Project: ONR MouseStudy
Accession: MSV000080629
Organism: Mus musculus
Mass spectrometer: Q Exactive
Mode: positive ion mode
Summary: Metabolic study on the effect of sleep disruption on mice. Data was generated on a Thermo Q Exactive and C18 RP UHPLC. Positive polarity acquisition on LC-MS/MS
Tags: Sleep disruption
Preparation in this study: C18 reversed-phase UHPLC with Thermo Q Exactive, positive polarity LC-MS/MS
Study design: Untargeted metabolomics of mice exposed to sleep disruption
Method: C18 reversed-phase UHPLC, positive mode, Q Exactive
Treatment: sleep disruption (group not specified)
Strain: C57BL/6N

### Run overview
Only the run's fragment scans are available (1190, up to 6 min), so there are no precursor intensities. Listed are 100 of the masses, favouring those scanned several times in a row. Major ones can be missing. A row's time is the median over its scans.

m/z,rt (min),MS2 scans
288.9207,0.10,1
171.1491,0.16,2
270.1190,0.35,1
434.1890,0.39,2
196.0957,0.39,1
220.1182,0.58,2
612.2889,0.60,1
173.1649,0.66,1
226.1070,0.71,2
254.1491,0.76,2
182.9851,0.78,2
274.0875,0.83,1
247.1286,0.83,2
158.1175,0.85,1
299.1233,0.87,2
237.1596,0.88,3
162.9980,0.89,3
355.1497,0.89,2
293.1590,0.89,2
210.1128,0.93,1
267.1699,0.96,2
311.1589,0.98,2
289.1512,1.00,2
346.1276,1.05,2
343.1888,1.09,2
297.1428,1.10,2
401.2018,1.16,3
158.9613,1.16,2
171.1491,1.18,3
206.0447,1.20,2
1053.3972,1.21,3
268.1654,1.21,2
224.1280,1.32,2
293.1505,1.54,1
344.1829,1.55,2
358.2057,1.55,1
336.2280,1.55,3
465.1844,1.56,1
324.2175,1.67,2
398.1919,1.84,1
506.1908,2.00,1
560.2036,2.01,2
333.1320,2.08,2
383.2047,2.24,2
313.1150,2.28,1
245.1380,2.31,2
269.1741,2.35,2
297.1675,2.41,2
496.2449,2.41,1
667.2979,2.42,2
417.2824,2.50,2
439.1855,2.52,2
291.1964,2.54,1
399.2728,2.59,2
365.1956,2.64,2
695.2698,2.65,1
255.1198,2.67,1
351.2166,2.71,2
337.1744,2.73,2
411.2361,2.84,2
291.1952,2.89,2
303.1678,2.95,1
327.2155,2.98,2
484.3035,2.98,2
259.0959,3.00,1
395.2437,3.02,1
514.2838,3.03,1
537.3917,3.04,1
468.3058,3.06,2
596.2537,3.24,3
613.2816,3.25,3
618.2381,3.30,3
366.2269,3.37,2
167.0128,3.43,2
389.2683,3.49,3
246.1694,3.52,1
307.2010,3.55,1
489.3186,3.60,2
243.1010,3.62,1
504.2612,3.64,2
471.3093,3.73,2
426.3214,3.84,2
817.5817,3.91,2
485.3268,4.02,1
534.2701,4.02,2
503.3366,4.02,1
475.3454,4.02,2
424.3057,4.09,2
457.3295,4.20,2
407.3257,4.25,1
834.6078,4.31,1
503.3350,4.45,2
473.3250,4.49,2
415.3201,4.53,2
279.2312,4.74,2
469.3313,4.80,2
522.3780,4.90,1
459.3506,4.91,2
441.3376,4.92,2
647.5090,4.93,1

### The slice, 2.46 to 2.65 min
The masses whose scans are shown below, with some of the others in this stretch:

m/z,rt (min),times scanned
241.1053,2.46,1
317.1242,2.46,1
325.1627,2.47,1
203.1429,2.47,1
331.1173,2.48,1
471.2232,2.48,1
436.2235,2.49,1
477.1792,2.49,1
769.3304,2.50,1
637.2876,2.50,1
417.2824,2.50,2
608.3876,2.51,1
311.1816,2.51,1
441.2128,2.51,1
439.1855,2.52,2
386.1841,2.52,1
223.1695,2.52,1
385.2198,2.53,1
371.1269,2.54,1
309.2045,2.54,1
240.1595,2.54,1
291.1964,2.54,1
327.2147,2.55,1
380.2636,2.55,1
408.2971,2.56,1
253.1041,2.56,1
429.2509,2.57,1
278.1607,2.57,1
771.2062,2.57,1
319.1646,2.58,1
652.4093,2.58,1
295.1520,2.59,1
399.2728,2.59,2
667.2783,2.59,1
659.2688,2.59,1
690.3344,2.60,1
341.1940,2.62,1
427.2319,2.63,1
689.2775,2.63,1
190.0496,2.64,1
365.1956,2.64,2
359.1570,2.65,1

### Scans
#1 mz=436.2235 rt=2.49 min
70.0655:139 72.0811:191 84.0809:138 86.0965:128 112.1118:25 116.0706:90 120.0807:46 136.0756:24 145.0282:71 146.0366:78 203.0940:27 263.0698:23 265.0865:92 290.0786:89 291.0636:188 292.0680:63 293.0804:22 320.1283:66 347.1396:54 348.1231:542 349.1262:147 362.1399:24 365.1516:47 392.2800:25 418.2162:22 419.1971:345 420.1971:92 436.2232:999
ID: Likely formula C25H29N3O4 ([M+H]+, ion C25H30N3O4+).
Chance of each structure for C25H29N3O4 [M+H]+: 0.22 Cadabicine, O=C1C=Cc2ccc(O)c(c2)Oc2ccc(cc2)C=CC(=O)NCCCNCCCCN1 | 0.06 O=C1C=Cc2ccc(cc2)Oc2cc(ccc2O)C=CC(=O)NCCCNCCCCN1 (in silico) | 0.72 other
Peak formulas, by exact mass: 70.0655 C4H8N+ | 72.0811 C4H10N+ | 84.0809 C5H10N+ | 86.0965 C5H12N+ | 112.1118 C7H14N+ | 116.0706 C5H10NO2+ | 120.0807 C8H10N+ | 136.0756 C8H10NO+ | 145.0282 C9H5O2+ | 146.0366 C9H6O2+• | 263.0698 C17H11O3+ | 265.0865 C17H13O3+ | 293.0804 C18H13O4+ | 320.1283 C20H18NO3+ | 347.1396 C21H19N2O3+ (loss of C4H11NO) | 348.1231 C21H18NO4+ (loss of C4H12N2) | 362.1399 C22H20NO4+ (loss of C3H10N2) | 419.1971 C25H27N2O4+ (loss of NH3) | 436.2232 C25H30N3O4+ precursor

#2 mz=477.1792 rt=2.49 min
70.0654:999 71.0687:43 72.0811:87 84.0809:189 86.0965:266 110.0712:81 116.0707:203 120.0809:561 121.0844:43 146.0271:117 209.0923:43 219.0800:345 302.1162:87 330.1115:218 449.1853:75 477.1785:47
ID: By mass alone: 120.0809 C8H10N+, 116.0707 C5H10NO2+, 86.0965 C5H12N+, 84.0809 C5H10N+, 72.0811 C4H10N+, 70.0654 C4H8N+. Formula: undetermined. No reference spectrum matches.

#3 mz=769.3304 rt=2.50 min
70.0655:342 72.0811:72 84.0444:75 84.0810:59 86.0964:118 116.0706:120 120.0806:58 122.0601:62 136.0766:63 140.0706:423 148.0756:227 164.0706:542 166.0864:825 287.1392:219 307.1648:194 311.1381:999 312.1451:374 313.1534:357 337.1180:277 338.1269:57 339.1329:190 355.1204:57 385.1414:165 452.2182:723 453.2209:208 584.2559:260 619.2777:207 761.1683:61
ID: By mass alone: 136.0766 C8H10NO+, 120.0806 C8H10N+, 116.0706 C5H10NO2+, 86.0964 C5H12N+, 84.0810 C5H10N+, 84.0444 C4H6NO+, 72.0811 C4H10N+, 70.0655 C4H8N+. Formula: undetermined. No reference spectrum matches.

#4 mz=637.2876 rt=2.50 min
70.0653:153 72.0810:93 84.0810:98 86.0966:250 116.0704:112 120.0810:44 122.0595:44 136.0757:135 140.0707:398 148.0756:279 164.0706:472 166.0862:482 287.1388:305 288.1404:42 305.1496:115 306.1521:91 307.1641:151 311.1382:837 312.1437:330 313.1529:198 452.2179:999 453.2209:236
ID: Tentative composition C33H41N4O9+.
Peak formulas, by exact mass: 70.0653 C4H8N+ | 72.0810 C4H10N+ | 84.0810 C5H10N+ | 86.0966 C5H12N+ | 116.0704 C5H10NO2+ | 120.0810 C8H10N+ | 122.0595 C7H8NO+ | 136.0757 C8H10NO+ | 140.0707 C7H10NO2+ | 148.0756 C9H10NO+ | 164.0706 C9H10NO2+ | 166.0862 C9H12NO2+ | 287.1388 C16H19N2O3+ | 305.1496 C16H21N2O4+ | 307.1641 C16H23N2O4+ | 311.1382 C18H19N2O3+ | 313.1529 C18H21N2O3+ | 452.2179 C25H30N3O5+

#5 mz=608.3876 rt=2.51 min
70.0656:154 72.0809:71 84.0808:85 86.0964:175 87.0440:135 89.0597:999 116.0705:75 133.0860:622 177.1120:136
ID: [M+NH4]+ of C26H54O14, probably HO-PEG13-OH, OCCOCCOCCOCCOCCOCCOCCOCCOCCOCCOCCOCCOCCO. Likely class: Organooxygen compounds.
Chance of each structure for C26H54O14 [M+NH4]+: 0.84 HO-PEG13-OH, OCCOCCOCCOCCOCCOCCOCCOCCOCCOCCOCCOCCOCCO | 0.16 other
Peak formulas, by exact mass: 87.0440 C4H7O2+ | 89.0597 C4H9O2+ (*CCOCCO) | 133.0860 C6H13O3+ (*CCOCCOCCO) | 177.1120 C8H17O4+ (*CCOCCOCCOCCO)

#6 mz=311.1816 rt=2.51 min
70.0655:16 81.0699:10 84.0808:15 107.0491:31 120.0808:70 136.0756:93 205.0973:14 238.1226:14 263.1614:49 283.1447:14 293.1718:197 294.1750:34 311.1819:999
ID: Neutral losses: H2O to 293.1718. By mass alone: 84.0808 C5H10N+, 70.0655 C4H8N+. Tentative formulas, best first: C12H27N2O7+, score 0.16. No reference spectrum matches.

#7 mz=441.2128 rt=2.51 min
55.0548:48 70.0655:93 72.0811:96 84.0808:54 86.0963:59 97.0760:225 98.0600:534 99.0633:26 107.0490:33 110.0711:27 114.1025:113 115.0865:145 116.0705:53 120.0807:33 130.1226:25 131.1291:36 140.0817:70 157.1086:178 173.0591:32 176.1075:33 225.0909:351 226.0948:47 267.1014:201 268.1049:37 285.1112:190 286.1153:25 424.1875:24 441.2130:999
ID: Likely formula C23H28N4O5 ([M+H]+, ion C23H29N4O5+).
Chance of each structure for C23H28N4O5 [M+H]+: 0.13 N=C(N)NCCCCNC(=O)C1c2cc(CCC(=O)O)ccc2OC1c1ccc(O)cc1 (in silico) | 0.03 N=C(N)NCCCCNC(=O)C1C(c2ccc(O)cc2)C(C(=O)O)C1c1ccc(O)cc1 (in silico) | 0.84 other
Peak formulas, by exact mass: 55.0548 C4H7+ | 70.0655 C4H8N+ | 72.0811 C4H10N+ | 84.0808 C5H10N+ | 86.0963 C5H12N+ | 97.0760 C5H9N2+ | 98.0600 C5H8NO+ | 107.0490 C7H7O+ | 110.0711 C5H8N3+ | 114.1025 C5H12N3+ | 115.0865 C5H11N2O+ | 116.0705 C5H10NO2+ | 120.0807 C8H10N+ | 130.1226 C7H16NO+ | 131.1291 C5H15N4+ | 140.0817 C6H10N3O+ | 157.1086 C6H13N4O+ | 173.0591 C11H9O2+ | 176.1075 C11H14NO+ | 225.0909 C15H13O2+ | 267.1014 C17H15O3+ | 285.1112 C17H17O4+ | 424.1875 C23H26N3O5+ (loss of NH3) | 441.2130 C23H29N4O5+ precursor

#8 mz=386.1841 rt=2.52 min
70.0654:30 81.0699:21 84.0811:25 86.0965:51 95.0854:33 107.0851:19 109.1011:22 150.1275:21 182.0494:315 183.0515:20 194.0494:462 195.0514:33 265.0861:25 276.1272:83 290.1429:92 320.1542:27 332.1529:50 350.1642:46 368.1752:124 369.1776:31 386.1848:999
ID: Neutral losses: H2O to 368.1752, 3 H2O to 332.1529. By mass alone: 95.0854 C7H11+, 86.0965 C5H12N+, 84.0811 C5H10N+, 70.0654 C4H8N+. Tentative formulas, best first: C18H29ClN3O4+, score 0.12. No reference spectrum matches.

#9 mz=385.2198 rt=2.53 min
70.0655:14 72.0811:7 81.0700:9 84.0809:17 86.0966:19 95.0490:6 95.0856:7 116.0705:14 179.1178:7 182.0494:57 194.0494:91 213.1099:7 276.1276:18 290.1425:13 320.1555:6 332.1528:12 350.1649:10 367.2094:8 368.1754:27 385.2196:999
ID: By mass alone: 116.0705 C5H10NO2+, 95.0856 C7H11+, 86.0966 C5H12N+, 84.0809 C5H10N+, 81.0700 C6H9+, 72.0811 C4H10N+, 70.0655 C4H8N+. Formula: undetermined. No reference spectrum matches.

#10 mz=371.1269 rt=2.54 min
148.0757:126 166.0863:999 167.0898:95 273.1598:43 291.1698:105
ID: Neutral losses: SO3 to 291.1698. Tentative formulas, best first: C16H23N2O6S+, score 0.35. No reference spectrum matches.

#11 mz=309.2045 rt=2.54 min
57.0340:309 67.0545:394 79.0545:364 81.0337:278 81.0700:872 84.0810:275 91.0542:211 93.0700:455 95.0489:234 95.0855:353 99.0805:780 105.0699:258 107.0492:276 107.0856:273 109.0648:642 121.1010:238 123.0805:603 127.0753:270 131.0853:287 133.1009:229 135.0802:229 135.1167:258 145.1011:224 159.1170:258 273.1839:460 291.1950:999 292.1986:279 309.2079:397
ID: Neutral losses: H2O to 291.1950, 2 H2O to 273.1839. By mass alone: 159.1170 C12H15+, 145.1011 C11H13+, 135.1167 C10H15+, 133.1009 C10H13+, 131.0853 C10H11+, 121.1010 C9H13+, 107.0856 C8H11+, 105.0699 C8H9+, 95.0855 C7H11+, 93.0700 C7H9+, 91.0542 C7H7+, 84.0810 C5H10N+, 81.0700 C6H9+, 79.0545 C6H7+, 67.0545 C5H7+, 57.0340 C3H5O+. Formula: undetermined. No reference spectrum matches.

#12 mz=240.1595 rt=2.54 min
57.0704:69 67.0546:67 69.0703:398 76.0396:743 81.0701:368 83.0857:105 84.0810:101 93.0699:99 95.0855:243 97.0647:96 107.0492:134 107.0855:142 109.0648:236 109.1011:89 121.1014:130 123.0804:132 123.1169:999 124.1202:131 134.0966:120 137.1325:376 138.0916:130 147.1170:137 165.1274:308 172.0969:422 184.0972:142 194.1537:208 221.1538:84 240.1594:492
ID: Likely formula C13H21NO3 ([M+H]+, ion C13H22NO3+).
Chance of each structure for C13H21NO3 [M+H]+: 0.10 CC(C)=CCCC(C)=CCC(=O)NCC(=O)O (in silico) | 0.04 C=C(C)C(CC=C(C)C)CC(=O)NCC(=O)O (in silico) | 0.86 other
Peak formulas, by exact mass: 57.0704 C4H9+ | 67.0546 C5H7+ | 69.0703 C5H9+ | 76.0396 C2H6NO2+ | 81.0701 C6H9+ | 83.0857 C6H11+ | 84.0810 C5H10N+ | 93.0699 C7H9+ | 95.0855 C7H11+ | 97.0647 C6H9O+ | 107.0492 C7H7O+ | 107.0855 C8H11+ | 109.0648 C7H9O+ | 109.1011 C8H13+ | 121.1014 C9H13+ | 123.0804 C8H11O+ | 123.1169 C9H15+ | 134.0966 C9H12N+ | 137.1325 C10H17+ | 138.0916 C8H12NO+ | 147.1170 C11H15+ (loss of C2H7NO3) | 165.1274 C11H17O+ (loss of C2H5NO2) | 172.0969 C8H14NO3+ (loss of C5H8) | 184.0972 C9H14NO3+ (loss of C4H8) | 194.1537 C12H20NO+ (loss of CH2O2) | 240.1594 C13H22NO3+ precursor

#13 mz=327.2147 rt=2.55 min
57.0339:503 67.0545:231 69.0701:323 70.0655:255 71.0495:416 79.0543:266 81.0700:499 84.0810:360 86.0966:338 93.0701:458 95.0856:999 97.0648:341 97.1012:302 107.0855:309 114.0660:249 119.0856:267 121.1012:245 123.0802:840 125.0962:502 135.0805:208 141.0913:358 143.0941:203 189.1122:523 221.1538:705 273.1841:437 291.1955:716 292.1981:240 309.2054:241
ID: Neutral losses: H2O to 309.2054, 3 H2O to 273.1841. By mass alone: 121.1012 C9H13+, 119.0856 C9H11+, 107.0855 C8H11+, 97.1012 C7H13+, 95.0856 C7H11+, 93.0701 C7H9+, 86.0966 C5H12N+, 84.0810 C5H10N+, 81.0700 C6H9+, 79.0543 C6H7+, 71.0495 C4H7O+, 70.0655 C4H8N+, 69.0701 C5H9+, 67.0545 C5H7+, 57.0339 C3H5O+. Formula: undetermined. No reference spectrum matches.

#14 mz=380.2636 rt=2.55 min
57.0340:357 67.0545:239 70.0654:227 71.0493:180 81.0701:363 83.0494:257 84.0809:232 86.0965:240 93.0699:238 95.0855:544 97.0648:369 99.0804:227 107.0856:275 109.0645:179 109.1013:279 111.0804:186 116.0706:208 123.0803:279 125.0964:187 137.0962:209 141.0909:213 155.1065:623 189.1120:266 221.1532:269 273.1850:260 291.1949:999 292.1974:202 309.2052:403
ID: Tentative composition C18H38NO7+.
Peak formulas, by exact mass: 57.0340 C3H5O+ | 67.0545 C5H7+ | 71.0493 C4H7O+ | 81.0701 C6H9+ | 83.0494 C5H7O+ | 93.0699 C7H9+ | 95.0855 C7H11+ | 97.0648 C6H9O+ | 99.0804 C6H11O+ | 107.0856 C8H11+ | 109.0645 C7H9O+ | 109.1013 C8H13+ | 111.0804 C7H11O+ | 123.0803 C8H11O+ | 125.0964 C8H13O+ | 137.0962 C9H13O+ | 141.0909 C8H13O2+ | 155.1065 C9H15O2+ | 189.1120 C9H17O4+ | 291.1949 C18H27O3+ | 309.2052 C18H29O4+

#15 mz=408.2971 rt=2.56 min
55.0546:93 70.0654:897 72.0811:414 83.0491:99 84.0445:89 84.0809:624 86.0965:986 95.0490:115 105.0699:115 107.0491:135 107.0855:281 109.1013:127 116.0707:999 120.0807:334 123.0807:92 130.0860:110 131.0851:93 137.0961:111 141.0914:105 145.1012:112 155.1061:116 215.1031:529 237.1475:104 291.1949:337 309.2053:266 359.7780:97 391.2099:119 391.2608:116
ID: By mass alone: 145.1012 C11H13+, 141.0914 C8H13O2+, 131.0851 C10H11+, 120.0807 C8H10N+, 116.0707 C5H10NO2+, 109.1013 C8H13+, 107.0855 C8H11+, 105.0699 C8H9+, 86.0965 C5H12N+, 84.0809 C5H10N+, 84.0445 C4H6NO+, 72.0811 C4H10N+, 70.0654 C4H8N+, 55.0546 C4H7+. Formula: undetermined. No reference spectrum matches.

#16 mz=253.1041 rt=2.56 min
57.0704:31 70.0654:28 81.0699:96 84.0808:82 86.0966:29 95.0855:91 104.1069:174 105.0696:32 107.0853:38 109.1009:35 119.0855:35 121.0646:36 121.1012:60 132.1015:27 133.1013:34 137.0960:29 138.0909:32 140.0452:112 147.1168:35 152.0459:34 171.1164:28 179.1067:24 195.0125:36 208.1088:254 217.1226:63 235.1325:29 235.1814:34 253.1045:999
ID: By mass alone: 121.1012 C9H13+, 109.1009 C8H13+, 107.0853 C8H11+, 104.1069 C5H14NO+, 95.0855 C7H11+, 84.0808 C5H10N+, 81.0699 C6H9+, 57.0704 C4H9+. Formula: undetermined. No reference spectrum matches.

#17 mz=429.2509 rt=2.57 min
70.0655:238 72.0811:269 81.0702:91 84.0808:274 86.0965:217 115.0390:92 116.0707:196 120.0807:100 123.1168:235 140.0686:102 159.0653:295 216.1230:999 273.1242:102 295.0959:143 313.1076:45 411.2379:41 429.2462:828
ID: By mass alone: 123.1168 C9H15+, 120.0807 C8H10N+, 116.0707 C5H10NO2+, 115.0390 C5H7O3+, 86.0965 C5H12N+, 84.0808 C5H10N+, 81.0702 C6H9+, 72.0811 C4H10N+, 70.0655 C4H8N+. Tentative formulas, best first: C23H33N4O4+, score 0.09. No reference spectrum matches.

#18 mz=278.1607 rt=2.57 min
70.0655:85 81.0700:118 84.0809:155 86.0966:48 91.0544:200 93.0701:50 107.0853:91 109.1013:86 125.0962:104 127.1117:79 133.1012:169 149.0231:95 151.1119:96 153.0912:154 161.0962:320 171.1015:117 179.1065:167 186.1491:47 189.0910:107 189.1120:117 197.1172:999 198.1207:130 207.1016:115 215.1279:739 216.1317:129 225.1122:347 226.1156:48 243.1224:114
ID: Likely formula C12H20O6 ([M+NH4]+, ion C12H24NO6+).
Chance of each structure for C12H20O6 [M+NH4]+: 0.14 O=C(O)CCCCCCCC(=O)CC(O)C(=O)O (in silico) | 0.09 8-[(2S,4S)-2,4-dihydroxy-3-oxooxolan-2-yl]octanoic acid, O=C(O)CCCCCCCC1(O)OCC(O)C1=O | 0.77 other
Peak formulas, by exact mass: 81.0700 C6H9+ | 91.0544 C7H7+ | 93.0701 C7H9+ | 107.0853 C8H11+ | 109.1013 C8H13+ | 125.0962 C8H13O+ | 127.1117 C8H15O+ | 133.1012 C10H13+ | 149.0231 C8H5O3+ | 151.1119 C10H15O+ | 153.0912 C9H13O2+ | 161.0962 C11H13O+ | 171.1015 C9H15O3+ | 179.1065 C11H15O2+ | 186.1491 C10H20NO2+ (loss of C2H4O4) | 189.0910 C12H13O2+ | 189.1120 C9H17O4+ (loss of C3H7NO2) | 197.1172 C11H17O3+ | 207.1016 C12H15O3+ | 215.1279 C11H19O4+ (loss of CH5NO2) | 225.1122 C12H17O4+ (loss of 2 H2O + NH3) | 243.1224 C12H19O5+ (loss of H2O + NH3)

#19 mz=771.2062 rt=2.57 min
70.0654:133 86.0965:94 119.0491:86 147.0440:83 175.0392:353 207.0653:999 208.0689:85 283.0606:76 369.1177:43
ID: By mass alone: 86.0965 C5H12N+, 70.0654 C4H8N+. Formula: undetermined. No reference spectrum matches.

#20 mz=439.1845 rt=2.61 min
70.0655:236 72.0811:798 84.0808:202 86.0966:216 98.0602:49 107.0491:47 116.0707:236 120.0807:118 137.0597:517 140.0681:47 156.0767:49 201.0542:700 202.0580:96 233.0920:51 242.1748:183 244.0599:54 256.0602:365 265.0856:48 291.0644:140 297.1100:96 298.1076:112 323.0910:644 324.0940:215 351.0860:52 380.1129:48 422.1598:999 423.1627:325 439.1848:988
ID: Likely formula C24H26N2O6 ([M+H]+, ion C24H27N2O6+).
Peak formulas, by exact mass: 70.0655 C4H8N+ | 72.0811 C4H10N+ | 84.0808 C5H10N+ | 86.0966 C5H12N+ | 98.0602 C5H8NO+ | 107.0491 C7H7O+ | 116.0707 C5H10NO2+ | 120.0807 C8H10N+ | 137.0597 C8H9O2+ | 201.0542 C12H9O3+ | 233.0920 C12H13N2O3+ | 244.0599 C13H10NO4+ | 256.0602 C14H10NO4+ | 265.0856 C17H13O3+ | 291.0644 C18H11O4+ | 297.1100 C13H17N2O6+ | 298.1076 C17H16NO4+ | 323.0910 C19H15O5+ | 351.0860 C20H15O6+ (loss of C4H12N2) | 380.1129 C21H18NO6+ (loss of C3H9N) | 422.1598 C24H24NO6+ (loss of NH3) | 439.1848 C24H27N2O6+ precursor

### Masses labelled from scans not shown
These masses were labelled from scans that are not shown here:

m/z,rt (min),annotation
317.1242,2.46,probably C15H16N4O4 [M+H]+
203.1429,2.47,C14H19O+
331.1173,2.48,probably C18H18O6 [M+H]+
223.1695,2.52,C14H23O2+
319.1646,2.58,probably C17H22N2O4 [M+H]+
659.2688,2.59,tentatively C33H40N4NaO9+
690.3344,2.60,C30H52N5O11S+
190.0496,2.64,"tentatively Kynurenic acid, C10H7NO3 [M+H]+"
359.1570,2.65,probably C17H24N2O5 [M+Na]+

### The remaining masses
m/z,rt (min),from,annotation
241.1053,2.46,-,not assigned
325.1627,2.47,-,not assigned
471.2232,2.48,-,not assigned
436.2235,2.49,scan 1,probably C25H29N3O4 [M+H]+
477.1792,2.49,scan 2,not assigned
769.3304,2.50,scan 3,not assigned
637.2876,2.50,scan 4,tentatively C33H41N4O9+
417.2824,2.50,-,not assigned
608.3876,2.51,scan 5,"likely HO-PEG13-OH, C26H54O14 [M+NH4]+, usually a lab contaminant"
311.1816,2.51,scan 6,not assigned
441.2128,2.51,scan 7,probably C23H28N4O5 [M+H]+
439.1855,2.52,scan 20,probably C24H26N2O6 [M+H]+
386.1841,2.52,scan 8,not assigned
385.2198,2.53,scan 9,not assigned
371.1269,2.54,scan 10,not assigned
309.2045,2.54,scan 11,not assigned
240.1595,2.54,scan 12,probably C13H21NO3 [M+H]+
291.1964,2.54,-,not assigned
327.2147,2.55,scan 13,not assigned
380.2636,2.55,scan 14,tentatively C18H38NO7+
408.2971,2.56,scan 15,not assigned
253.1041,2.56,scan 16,not assigned
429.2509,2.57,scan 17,not assigned
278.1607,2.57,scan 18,probably C12H20O6 [M+NH4]+
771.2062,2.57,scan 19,not assigned
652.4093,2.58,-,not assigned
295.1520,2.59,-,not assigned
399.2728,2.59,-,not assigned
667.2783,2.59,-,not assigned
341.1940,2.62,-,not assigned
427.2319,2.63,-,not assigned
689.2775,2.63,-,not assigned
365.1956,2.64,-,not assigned